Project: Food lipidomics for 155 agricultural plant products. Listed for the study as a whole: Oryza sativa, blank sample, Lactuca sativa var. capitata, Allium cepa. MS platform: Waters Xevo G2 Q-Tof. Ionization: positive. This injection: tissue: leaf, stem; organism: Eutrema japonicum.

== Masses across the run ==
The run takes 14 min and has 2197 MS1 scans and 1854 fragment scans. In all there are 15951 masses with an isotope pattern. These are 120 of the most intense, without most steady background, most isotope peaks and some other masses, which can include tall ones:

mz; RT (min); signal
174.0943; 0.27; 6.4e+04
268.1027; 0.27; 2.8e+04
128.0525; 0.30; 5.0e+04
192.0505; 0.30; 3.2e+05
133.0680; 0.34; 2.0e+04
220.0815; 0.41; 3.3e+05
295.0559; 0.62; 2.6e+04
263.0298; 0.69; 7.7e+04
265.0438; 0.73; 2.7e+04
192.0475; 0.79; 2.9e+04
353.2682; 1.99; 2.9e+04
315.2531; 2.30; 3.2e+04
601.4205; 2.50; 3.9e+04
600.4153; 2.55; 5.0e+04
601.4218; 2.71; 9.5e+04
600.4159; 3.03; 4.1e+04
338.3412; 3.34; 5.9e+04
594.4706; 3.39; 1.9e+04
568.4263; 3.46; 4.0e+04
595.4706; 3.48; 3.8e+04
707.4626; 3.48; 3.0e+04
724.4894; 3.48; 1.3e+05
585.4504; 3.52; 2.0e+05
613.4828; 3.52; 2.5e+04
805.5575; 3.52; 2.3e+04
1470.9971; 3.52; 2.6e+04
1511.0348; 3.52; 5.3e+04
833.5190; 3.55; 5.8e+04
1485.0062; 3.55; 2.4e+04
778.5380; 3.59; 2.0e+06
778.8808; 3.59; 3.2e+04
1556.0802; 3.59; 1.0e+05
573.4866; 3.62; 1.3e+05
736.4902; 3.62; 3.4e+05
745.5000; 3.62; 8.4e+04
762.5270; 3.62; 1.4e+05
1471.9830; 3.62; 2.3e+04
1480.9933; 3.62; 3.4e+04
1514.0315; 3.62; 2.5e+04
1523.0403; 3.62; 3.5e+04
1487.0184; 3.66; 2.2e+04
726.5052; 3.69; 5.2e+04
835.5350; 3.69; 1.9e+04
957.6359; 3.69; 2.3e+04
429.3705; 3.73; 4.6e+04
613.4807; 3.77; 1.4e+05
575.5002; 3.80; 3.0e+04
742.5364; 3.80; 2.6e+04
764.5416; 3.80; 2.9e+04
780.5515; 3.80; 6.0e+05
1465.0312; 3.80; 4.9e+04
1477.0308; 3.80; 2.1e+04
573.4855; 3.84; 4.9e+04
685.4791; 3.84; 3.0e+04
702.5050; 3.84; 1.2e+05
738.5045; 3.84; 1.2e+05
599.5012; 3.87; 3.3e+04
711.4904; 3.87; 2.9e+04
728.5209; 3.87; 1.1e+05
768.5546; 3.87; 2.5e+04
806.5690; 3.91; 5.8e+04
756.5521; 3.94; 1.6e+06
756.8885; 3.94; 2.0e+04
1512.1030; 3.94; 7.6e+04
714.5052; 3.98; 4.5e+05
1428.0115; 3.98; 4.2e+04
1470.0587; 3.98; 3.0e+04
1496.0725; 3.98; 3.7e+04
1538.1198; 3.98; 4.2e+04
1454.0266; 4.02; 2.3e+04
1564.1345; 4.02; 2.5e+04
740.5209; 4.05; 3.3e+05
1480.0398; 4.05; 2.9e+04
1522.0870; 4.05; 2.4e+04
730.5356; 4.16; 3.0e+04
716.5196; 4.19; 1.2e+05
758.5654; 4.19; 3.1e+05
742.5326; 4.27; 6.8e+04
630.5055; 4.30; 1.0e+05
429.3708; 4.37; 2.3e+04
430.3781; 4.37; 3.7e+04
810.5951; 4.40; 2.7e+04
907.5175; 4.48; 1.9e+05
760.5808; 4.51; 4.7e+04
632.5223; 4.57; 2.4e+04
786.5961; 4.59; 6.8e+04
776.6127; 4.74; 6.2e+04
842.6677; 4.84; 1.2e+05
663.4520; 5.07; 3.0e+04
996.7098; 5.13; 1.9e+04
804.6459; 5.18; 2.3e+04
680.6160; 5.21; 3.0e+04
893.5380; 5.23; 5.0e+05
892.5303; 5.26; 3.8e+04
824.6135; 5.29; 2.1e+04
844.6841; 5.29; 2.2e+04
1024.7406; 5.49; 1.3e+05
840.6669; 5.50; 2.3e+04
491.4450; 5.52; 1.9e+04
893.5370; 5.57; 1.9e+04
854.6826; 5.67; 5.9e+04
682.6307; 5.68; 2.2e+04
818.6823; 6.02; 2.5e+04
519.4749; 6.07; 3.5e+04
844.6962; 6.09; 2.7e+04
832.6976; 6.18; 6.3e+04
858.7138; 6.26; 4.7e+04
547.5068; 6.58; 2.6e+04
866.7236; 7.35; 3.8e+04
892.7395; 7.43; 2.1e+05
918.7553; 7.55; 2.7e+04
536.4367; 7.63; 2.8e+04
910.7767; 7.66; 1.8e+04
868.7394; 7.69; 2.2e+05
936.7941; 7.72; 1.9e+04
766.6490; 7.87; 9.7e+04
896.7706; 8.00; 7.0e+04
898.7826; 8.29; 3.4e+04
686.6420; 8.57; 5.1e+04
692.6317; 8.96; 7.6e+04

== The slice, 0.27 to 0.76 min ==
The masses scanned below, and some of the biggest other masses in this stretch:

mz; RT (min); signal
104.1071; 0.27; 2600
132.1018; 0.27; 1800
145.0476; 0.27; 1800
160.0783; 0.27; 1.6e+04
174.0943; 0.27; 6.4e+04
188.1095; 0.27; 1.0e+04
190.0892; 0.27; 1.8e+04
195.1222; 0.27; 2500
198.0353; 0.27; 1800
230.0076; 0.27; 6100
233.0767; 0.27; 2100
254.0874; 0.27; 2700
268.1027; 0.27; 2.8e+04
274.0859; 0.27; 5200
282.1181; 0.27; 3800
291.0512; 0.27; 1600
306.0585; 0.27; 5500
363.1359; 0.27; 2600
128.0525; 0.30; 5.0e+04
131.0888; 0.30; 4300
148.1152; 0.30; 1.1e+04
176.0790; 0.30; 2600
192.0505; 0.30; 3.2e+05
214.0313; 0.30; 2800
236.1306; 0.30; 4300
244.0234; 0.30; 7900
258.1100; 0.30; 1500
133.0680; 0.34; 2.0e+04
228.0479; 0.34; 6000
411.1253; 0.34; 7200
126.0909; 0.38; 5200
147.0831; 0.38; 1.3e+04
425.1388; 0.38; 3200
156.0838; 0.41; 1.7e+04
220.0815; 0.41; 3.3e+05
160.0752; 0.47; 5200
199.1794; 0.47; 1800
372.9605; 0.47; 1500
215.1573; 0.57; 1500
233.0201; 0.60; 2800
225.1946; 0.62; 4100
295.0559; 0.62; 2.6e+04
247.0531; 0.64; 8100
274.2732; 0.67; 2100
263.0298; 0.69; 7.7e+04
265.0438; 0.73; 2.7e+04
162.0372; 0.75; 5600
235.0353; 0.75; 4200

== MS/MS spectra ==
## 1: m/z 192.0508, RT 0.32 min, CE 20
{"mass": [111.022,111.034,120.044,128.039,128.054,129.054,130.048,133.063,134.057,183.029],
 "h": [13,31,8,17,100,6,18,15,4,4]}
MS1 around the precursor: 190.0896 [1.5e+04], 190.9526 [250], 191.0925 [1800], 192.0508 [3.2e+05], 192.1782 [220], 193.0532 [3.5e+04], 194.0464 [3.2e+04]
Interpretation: Tentatively 1-isothiocyanato-5-(methylsulfinyl)pentane, C[S+]([O-])CCCCCN=C=S (C7H13NOS2, [M+H]+). Confidence 0.66.
Assigned peaks:
  128.054 C6H10NS+ loss of CH4OS
Ranked candidates for C7H13NOS2 [M+H]+:
  1-isothiocyanato-5-(methylsulfinyl)pentane, C[S+]([O-])CCCCCN=C=S: 66%
  none of these: 34%

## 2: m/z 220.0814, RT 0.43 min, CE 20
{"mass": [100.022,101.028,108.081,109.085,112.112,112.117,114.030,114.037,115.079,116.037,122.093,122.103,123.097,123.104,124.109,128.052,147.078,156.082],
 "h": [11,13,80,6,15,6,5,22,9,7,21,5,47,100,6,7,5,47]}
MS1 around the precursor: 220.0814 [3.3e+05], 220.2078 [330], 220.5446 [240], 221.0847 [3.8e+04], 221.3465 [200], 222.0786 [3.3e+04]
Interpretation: Tentatively 7-Methylsulfinylheptyl isothiocyanate, C[S+]([O-])CCCCCCCN=C=S (C9H17NOS2, [M+H]+). This scan alone may not settle the call. Confidence 0.68.
Assigned peaks:
  100.022 C4H6NS+
  108.081 C7H10N+
  112.112 C7H14N+
  114.037 C5H8NS+
  128.052 C6H10NS+ loss of C3H8OS
Ranked candidates for C9H17NOS2 [M+H]+:
  7-Methylsulfinylheptyl isothiocyanate, C[S+]([O-])CCCCCCCN=C=S: 68%
  none of these: 32%

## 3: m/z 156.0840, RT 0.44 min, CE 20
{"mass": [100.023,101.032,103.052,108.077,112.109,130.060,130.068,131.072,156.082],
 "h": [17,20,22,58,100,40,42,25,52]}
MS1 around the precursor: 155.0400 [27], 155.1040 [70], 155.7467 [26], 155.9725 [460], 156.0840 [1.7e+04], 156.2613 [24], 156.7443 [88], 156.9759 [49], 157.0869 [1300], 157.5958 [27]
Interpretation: The ion is C8H14NS+. Possibly formed in the source. Some main peaks are unassigned, so the spectrum may be mixed.

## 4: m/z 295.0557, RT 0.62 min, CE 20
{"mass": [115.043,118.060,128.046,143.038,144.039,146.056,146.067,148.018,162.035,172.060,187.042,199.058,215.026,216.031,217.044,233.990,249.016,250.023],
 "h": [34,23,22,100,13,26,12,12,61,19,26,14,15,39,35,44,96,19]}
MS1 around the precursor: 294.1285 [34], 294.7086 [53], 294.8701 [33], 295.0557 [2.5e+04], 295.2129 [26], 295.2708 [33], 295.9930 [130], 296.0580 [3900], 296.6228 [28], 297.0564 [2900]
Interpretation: Best ion formula, uncertain: C13H15N2O2S2+. This scan alone may not settle the call. Confidence 0.73.
Assigned peaks:
  199.058 C13H11S+ loss of H4N2O2S
  215.026 C11H7N2OS+
  249.016 C11H9N2OS2+ loss of C2H6O
Ranked candidates for C13H14N2O2S2 [M+H]+:
  Wasalexin B, CON1C(=O)C(=CN=C(SC)SC)c2ccccc21: 27%
  Methoxybrassenin B, COn1cc(C(=O)N=C(SC)SC)c2ccccc21: 6%
  none of these: 67%

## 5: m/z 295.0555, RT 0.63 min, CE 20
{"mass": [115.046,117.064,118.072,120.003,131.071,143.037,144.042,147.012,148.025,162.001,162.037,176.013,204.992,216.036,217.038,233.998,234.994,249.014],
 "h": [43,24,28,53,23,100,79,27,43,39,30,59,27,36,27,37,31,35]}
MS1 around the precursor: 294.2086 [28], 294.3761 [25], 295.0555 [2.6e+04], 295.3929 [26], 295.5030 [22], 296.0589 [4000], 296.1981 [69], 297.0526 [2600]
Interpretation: Best ion formula, uncertain: C13H15N2O2S2+. This scan alone may not settle the call. Confidence 0.73.
Assigned peaks:
  117.064 C4H9N2O2+
  148.025 C5H10NS2+
  162.037 C9H8NS+
  217.038 C9H13O2S2+ loss of C4H2N2
  249.014 C11H9N2OS2+ loss of C2H6O
Ranked candidates for C13H14N2O2S2 [M+H]+:
  Wasalexin B, CON1C(=O)C(=CN=C(SC)SC)c2ccccc21: 27%
  Methoxybrassenin B, COn1cc(C(=O)N=C(SC)SC)c2ccccc21: 6%
  none of these: 67%

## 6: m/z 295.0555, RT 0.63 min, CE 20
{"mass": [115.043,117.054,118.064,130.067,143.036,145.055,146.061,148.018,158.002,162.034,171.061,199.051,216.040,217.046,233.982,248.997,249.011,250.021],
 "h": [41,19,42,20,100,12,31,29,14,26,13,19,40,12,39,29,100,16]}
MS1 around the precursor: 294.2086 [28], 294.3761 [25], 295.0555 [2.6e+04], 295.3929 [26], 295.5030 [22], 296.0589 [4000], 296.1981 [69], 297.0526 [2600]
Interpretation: Best ion formula, uncertain: C13H15N2O2S2+. This scan alone may not settle the call. Confidence 0.73.
Assigned peaks:
  118.064 C8H8N+
  146.061 C9H8NO+
  171.061 C7H11N2OS+
Ranked candidates for C13H14N2O2S2 [M+H]+:
  Wasalexin B, CON1C(=O)C(=CN=C(SC)SC)c2ccccc21: 27%
  Methoxybrassenin B, COn1cc(C(=O)N=C(SC)SC)c2ccccc21: 6%
  none of these: 67%

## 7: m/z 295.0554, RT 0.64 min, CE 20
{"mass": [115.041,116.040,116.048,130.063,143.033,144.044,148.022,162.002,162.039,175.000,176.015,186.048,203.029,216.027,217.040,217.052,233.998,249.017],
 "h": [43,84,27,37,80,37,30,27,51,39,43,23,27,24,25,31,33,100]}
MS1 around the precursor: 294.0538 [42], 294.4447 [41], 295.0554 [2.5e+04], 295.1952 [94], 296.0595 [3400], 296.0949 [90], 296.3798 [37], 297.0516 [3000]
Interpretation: Best ion formula, uncertain: C13H15N2O2S2+. This scan alone may not settle the call. Confidence 0.73.
Assigned peaks:
  116.048 C8H6N+
  144.044 C9H6NO+
  148.022 C8H6NS+
  175.000 C5H7N2OS2+
  176.015 C9H6NOS+
  249.017 C11H9N2OS2+ loss of C2H6O
Ranked candidates for C13H14N2O2S2 [M+H]+:
  Wasalexin B, CON1C(=O)C(=CN=C(SC)SC)c2ccccc21: 27%
  Methoxybrassenin B, COn1cc(C(=O)N=C(SC)SC)c2ccccc21: 6%
  none of these: 67%

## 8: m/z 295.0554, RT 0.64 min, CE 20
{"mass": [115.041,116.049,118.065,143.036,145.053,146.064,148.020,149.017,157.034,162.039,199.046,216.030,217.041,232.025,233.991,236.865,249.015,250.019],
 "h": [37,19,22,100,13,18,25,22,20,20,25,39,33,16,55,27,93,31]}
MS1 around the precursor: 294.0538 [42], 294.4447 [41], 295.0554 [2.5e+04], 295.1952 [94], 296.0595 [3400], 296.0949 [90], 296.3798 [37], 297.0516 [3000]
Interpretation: Best ion formula, uncertain: C13H15N2O2S2+. This scan alone may not settle the call. Confidence 0.73.
Assigned peaks:
  116.049 C8H6N+
  118.065 C8H8N+
  149.017 C7H5N2S+
  217.041 C11H9N2OS+ loss of C2H6OS
  232.025 C12H10NS2+ loss of CH5NO2
  249.015 C11H9N2OS2+ loss of C2H6O
Ranked candidates for C13H14N2O2S2 [M+H]+:
  Wasalexin B, CON1C(=O)C(=CN=C(SC)SC)c2ccccc21: 27%
  Methoxybrassenin B, COn1cc(C(=O)N=C(SC)SC)c2ccccc21: 6%
  none of these: 67%

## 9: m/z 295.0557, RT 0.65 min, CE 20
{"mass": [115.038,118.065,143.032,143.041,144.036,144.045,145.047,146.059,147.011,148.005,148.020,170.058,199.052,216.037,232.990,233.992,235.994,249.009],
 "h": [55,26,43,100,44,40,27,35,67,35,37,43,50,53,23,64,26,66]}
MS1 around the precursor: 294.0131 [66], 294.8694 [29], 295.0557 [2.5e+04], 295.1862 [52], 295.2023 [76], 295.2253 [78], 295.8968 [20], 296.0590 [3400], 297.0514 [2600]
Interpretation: Best ion formula, uncertain: C13H15N2O2S2+. This scan alone may not settle the call. Confidence 0.73.
Assigned peaks:
  118.065 C8H8N+
  146.059 C9H8NO+
  148.020 C8H6NS+
  170.058 C11H8NO+
Ranked candidates for C13H14N2O2S2 [M+H]+:
  Wasalexin B, CON1C(=O)C(=CN=C(SC)SC)c2ccccc21: 27%
  Methoxybrassenin B, COn1cc(C(=O)N=C(SC)SC)c2ccccc21: 6%
  none of these: 67%

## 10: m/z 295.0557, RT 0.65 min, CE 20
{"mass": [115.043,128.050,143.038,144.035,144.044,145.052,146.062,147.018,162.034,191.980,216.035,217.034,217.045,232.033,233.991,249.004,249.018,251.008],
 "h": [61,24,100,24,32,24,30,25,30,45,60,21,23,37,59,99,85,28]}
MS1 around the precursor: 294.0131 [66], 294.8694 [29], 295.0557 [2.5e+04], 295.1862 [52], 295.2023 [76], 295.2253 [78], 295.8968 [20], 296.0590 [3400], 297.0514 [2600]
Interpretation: Best ion formula, uncertain: C13H15N2O2S2+. This scan alone may not settle the call. Confidence 0.73.
Assigned peaks:
  128.050 C9H6N+
  249.004 C12H9O2S2+ loss of CH6N2
Ranked candidates for C13H14N2O2S2 [M+H]+:
  Wasalexin B, CON1C(=O)C(=CN=C(SC)SC)c2ccccc21: 27%
  Methoxybrassenin B, COn1cc(C(=O)N=C(SC)SC)c2ccccc21: 6%
  none of these: 67%

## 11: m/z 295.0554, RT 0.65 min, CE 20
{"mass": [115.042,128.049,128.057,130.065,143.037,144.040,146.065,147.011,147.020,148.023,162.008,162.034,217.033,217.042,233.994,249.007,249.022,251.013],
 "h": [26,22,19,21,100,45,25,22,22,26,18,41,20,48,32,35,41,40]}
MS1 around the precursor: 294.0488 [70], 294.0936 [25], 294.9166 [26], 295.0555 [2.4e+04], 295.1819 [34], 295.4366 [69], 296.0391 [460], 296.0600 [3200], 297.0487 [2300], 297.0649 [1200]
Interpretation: Best ion formula, uncertain: C13H15N2O2S2+. This scan alone may not settle the call. Confidence 0.73.
Assigned peaks:
  128.049 C9H6N+
  130.065 C9H8N+
  148.023 C8H6NS+
  217.042 C11H9N2OS+ loss of C2H6OS
Ranked candidates for C13H14N2O2S2 [M+H]+:
  Wasalexin B, CON1C(=O)C(=CN=C(SC)SC)c2ccccc21: 27%
  Methoxybrassenin B, COn1cc(C(=O)N=C(SC)SC)c2ccccc21: 6%
  none of these: 67%

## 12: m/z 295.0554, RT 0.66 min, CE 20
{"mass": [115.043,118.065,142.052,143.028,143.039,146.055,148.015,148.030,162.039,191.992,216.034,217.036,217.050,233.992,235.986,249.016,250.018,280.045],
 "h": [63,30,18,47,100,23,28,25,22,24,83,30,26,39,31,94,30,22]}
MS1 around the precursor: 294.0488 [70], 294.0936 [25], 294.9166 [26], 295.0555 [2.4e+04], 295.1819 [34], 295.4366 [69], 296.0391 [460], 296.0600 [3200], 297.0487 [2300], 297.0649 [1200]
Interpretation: Best ion formula, uncertain: C13H15N2O2S2+. This scan alone may not settle the call. Confidence 0.73.
Assigned peaks:
  118.065 C8H8N+
  143.028 C5H7N2OS+
  191.992 C9H6NS2+
  235.986 C10H6NO2S2+ loss of C3H9N
  249.016 C11H9N2OS2+ loss of C2H6O
Ranked candidates for C13H14N2O2S2 [M+H]+:
  Wasalexin B, CON1C(=O)C(=CN=C(SC)SC)c2ccccc21: 27%
  Methoxybrassenin B, COn1cc(C(=O)N=C(SC)SC)c2ccccc21: 6%
  none of these: 67%

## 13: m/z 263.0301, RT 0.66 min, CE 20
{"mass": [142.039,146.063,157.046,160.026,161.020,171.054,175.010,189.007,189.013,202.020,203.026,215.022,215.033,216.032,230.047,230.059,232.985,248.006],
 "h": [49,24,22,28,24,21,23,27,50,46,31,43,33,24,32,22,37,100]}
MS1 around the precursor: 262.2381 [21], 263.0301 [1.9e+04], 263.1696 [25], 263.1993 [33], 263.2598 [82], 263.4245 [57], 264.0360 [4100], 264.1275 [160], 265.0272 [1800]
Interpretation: Best ion formula, uncertain: C12H11N2OS2+.

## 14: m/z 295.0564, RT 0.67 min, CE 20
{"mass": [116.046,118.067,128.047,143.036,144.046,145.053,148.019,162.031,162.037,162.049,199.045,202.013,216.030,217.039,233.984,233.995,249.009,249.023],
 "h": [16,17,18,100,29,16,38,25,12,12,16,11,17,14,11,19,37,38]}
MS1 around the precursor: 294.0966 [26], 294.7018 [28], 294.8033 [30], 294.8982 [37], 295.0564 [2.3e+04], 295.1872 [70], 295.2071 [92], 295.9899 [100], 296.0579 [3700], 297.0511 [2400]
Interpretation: Likely formula C13H14N2O2S2 ([M+H]+, ion C13H15N2O2S2+). Confidence 0.75.
Assigned peaks:
  144.046 C6H10NOS+
  162.037 C9H8NS+
Ranked candidates for C13H14N2O2S2 [M+H]+:
  Wasalexin B, CON1C(=O)C(=CN=C(SC)SC)c2ccccc21: 43%
  Methoxybrassenin B, COn1cc(C(=O)N=C(SC)SC)c2ccccc21: 9%
  none of these: 48%

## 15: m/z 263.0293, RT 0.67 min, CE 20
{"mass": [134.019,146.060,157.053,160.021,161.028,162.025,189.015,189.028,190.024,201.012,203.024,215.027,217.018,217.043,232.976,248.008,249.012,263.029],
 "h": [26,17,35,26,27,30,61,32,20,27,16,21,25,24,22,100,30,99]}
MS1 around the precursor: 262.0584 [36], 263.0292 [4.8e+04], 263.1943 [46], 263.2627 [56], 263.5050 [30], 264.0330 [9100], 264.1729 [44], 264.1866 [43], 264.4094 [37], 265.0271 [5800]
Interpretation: Mass differences fit CH4S to 215.027, C2H2O3 to 189.028. Formula candidates: C12H11N2OS2+ 0.16. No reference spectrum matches.

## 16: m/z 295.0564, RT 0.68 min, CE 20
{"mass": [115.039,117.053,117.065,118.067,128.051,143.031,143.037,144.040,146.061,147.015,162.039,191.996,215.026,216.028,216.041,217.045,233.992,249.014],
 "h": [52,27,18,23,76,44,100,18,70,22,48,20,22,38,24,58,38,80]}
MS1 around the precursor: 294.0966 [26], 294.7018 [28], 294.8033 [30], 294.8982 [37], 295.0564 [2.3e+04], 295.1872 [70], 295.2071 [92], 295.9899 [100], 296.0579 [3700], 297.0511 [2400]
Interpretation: Best ion formula, uncertain: C13H15N2O2S2+. This scan alone may not settle the call. Confidence 0.73.
Assigned peaks:
  117.065 C4H9N2O2+
  146.061 C9H8NO+
  191.996 C9H6NS2+
  215.026 C11H7N2OS+
  249.014 C11H9N2OS2+ loss of C2H6O
Ranked candidates for C13H14N2O2S2 [M+H]+:
  Wasalexin B, CON1C(=O)C(=CN=C(SC)SC)c2ccccc21: 27%
  Methoxybrassenin B, COn1cc(C(=O)N=C(SC)SC)c2ccccc21: 6%
  none of these: 67%

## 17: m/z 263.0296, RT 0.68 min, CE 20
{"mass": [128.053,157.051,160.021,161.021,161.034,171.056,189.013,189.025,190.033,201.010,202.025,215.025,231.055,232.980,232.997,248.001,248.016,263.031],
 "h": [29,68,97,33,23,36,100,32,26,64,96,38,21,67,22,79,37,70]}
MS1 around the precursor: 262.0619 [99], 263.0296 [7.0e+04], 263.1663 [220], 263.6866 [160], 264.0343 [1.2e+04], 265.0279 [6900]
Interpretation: Mass differences fit CH4S to 215.025. Formula candidates: C12H11N2OS2+ 0.46. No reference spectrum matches.

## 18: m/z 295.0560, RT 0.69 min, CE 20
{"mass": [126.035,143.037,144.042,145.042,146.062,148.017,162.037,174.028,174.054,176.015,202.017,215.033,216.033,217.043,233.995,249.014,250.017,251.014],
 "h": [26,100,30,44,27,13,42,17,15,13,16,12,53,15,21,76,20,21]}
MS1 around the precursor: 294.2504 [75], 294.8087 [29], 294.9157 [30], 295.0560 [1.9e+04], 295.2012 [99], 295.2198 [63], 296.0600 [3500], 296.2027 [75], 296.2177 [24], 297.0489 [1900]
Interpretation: Best ion formula, uncertain: C13H15N2O2S2+. This scan alone may not settle the call. Confidence 0.73.
Assigned peaks:
  145.042 C5H9N2OS+
  162.037 C9H8NS+
  174.054 C10H8NO2+
  176.015 C9H6NOS+
  215.033 C8H11N2OS2+ loss of C5H4O
  217.043 C11H9N2OS+ loss of C2H6OS
  249.014 C11H9N2OS2+ loss of C2H6O
Ranked candidates for C13H14N2O2S2 [M+H]+:
  Wasalexin B, CON1C(=O)C(=CN=C(SC)SC)c2ccccc21: 27%
  Methoxybrassenin B, COn1cc(C(=O)N=C(SC)SC)c2ccccc21: 6%
  none of these: 67%

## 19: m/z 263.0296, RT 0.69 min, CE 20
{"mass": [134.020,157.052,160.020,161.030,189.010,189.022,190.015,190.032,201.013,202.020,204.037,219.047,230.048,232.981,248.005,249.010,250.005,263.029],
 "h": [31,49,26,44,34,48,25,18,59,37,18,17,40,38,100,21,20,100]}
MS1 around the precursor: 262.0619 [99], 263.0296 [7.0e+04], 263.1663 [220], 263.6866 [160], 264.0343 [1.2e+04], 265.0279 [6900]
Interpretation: Formula candidates: C12H11N2OS2+ 0.36. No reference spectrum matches.

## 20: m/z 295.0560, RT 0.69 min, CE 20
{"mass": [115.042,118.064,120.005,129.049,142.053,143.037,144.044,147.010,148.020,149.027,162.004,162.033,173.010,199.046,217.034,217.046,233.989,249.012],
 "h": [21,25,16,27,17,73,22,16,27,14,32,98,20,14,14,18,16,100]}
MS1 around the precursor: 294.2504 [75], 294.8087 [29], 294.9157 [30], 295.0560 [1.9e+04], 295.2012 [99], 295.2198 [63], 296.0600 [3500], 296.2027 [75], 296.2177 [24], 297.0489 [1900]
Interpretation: Best ion formula, uncertain: C13H15N2O2S2+. This scan alone may not settle the call. Confidence 0.73.
Assigned peaks:
  118.064 C8H8N+
  129.049 C5H9N2S+
  144.044 C9H6NO+
  148.020 C8H6NS+
  162.004 C5H8NOS2+
  173.010 C7H9OS2+
Ranked candidates for C13H14N2O2S2 [M+H]+:
  Wasalexin B, CON1C(=O)C(=CN=C(SC)SC)c2ccccc21: 27%
  Methoxybrassenin B, COn1cc(C(=O)N=C(SC)SC)c2ccccc21: 6%
  none of these: 67%

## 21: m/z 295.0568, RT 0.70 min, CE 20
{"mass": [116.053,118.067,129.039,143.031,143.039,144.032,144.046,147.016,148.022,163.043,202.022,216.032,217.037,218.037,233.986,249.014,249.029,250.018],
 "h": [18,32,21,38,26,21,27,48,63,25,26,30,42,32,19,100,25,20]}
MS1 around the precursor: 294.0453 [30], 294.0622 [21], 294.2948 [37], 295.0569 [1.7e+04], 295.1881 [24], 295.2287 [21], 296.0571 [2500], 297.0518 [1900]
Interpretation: Best ion formula, uncertain: C13H15N2O2S2+. This scan alone may not settle the call. Confidence 0.73.
Assigned peaks:
  116.053 C5H10NS+
  144.046 C9H6NO+
  148.022 C8H6NS+
  217.037 C9H13O2S2+ loss of C4H2N2
  249.014 C11H9N2OS2+ loss of C2H6O
Ranked candidates for C13H14N2O2S2 [M+H]+:
  Wasalexin B, CON1C(=O)C(=CN=C(SC)SC)c2ccccc21: 27%
  Methoxybrassenin B, COn1cc(C(=O)N=C(SC)SC)c2ccccc21: 6%
  none of these: 67%

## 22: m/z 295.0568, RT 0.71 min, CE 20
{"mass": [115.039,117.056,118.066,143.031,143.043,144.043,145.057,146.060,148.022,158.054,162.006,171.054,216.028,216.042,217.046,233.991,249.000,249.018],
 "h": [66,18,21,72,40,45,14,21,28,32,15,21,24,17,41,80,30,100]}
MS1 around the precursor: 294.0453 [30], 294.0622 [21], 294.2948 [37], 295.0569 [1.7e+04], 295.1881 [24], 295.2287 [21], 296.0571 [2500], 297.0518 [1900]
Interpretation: Best ion formula, uncertain: C13H15N2O2S2+. This scan alone may not settle the call. Confidence 0.73.
Assigned peaks:
  118.066 C8H8N+
  146.060 C9H8NO+
  148.022 C8H6NS+
  162.006 C5H8NOS2+
  171.054 C10H7N2O+
  249.018 C11H9N2OS2+ loss of C2H6O
Ranked candidates for C13H14N2O2S2 [M+H]+:
  Wasalexin B, CON1C(=O)C(=CN=C(SC)SC)c2ccccc21: 27%
  Methoxybrassenin B, COn1cc(C(=O)N=C(SC)SC)c2ccccc21: 6%
  none of these: 67%

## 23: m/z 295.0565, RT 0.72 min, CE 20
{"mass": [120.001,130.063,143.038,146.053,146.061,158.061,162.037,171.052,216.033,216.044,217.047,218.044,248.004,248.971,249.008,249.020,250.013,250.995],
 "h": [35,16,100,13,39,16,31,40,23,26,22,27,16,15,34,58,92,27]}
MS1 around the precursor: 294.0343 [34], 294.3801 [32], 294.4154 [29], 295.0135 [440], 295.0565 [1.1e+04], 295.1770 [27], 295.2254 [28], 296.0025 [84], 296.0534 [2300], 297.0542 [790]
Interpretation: Best ion formula, uncertain: C13H15N2O2S2+. Confidence 0.58.
Assigned peaks:
  146.061 C9H8NO+
  158.061 C10H8NO+
  162.037 C9H8NS+
  250.995 C10H7N2O2S2+ loss of C3H8
Ranked candidates for C13H14N2O2S2 [M+H]+:
  Wasalexin B, CON1C(=O)C(=CN=C(SC)SC)c2ccccc21: 38%
  Methoxybrassenin B, COn1cc(C(=O)N=C(SC)SC)c2ccccc21: 6%
  none of these: 56%

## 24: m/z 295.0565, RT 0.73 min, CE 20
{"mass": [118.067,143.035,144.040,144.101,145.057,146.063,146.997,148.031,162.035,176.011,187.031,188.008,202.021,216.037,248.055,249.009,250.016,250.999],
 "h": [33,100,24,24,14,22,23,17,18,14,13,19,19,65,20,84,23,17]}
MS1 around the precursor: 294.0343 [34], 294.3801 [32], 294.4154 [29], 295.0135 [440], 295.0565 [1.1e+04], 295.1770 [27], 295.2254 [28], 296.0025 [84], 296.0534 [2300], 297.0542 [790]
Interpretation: Best ion formula, uncertain: C13H15N2O2S2+. Some main peaks are unassigned, so the spectrum may be mixed.

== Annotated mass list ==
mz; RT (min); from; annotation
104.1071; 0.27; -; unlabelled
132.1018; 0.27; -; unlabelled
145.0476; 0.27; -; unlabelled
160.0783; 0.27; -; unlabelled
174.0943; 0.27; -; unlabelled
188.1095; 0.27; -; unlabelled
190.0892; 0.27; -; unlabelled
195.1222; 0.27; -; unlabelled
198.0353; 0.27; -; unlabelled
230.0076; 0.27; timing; probably [M+K]+ of the molecule that gives 192.0505 (tentatively 1-isothiocyanato-5-(methylsulfinyl)pentane)
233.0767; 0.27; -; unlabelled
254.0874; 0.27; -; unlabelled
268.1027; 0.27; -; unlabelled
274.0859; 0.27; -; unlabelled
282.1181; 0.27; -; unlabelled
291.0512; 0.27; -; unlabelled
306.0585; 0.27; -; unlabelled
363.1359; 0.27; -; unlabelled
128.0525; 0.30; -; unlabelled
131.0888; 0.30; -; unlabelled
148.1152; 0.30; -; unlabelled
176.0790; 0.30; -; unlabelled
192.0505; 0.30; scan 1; tentatively 1-isothiocyanato-5-(methylsulfinyl)pentane, C7H13NOS2 [M+H]+
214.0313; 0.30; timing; probably [M+Na]+ of the molecule that gives 192.0505 (tentatively 1-isothiocyanato-5-(methylsulfinyl)pentane)
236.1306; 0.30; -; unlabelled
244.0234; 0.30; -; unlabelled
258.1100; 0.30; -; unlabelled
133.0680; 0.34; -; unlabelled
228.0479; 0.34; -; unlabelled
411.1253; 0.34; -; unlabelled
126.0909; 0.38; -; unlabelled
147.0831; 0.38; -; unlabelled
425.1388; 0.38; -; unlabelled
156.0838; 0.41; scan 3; probably C8H14NS+ (the spectrum may be mixed)
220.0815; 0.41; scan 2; tentatively 7-Methylsulfinylheptyl isothiocyanate, C9H17NOS2 [M+H]+
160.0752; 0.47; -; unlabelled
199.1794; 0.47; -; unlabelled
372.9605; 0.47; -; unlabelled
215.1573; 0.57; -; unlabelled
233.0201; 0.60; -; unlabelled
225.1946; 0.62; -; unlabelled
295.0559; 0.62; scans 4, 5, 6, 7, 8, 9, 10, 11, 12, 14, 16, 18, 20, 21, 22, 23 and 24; probably C13H14N2O2S2 [M+H]+
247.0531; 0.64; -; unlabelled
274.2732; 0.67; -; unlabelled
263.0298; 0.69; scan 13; tentatively C12H11N2OS2+
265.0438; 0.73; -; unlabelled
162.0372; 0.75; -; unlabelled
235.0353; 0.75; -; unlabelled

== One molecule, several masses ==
- At 0.30 min, 3 masses probably come from one molecule, tentatively 1-isothiocyanato-5-(methylsulfinyl)pentane (C7H13NOS2): 192.0505 [M+H]+, 214.0313 [M+Na]+ and 230.0076 [M+K]+.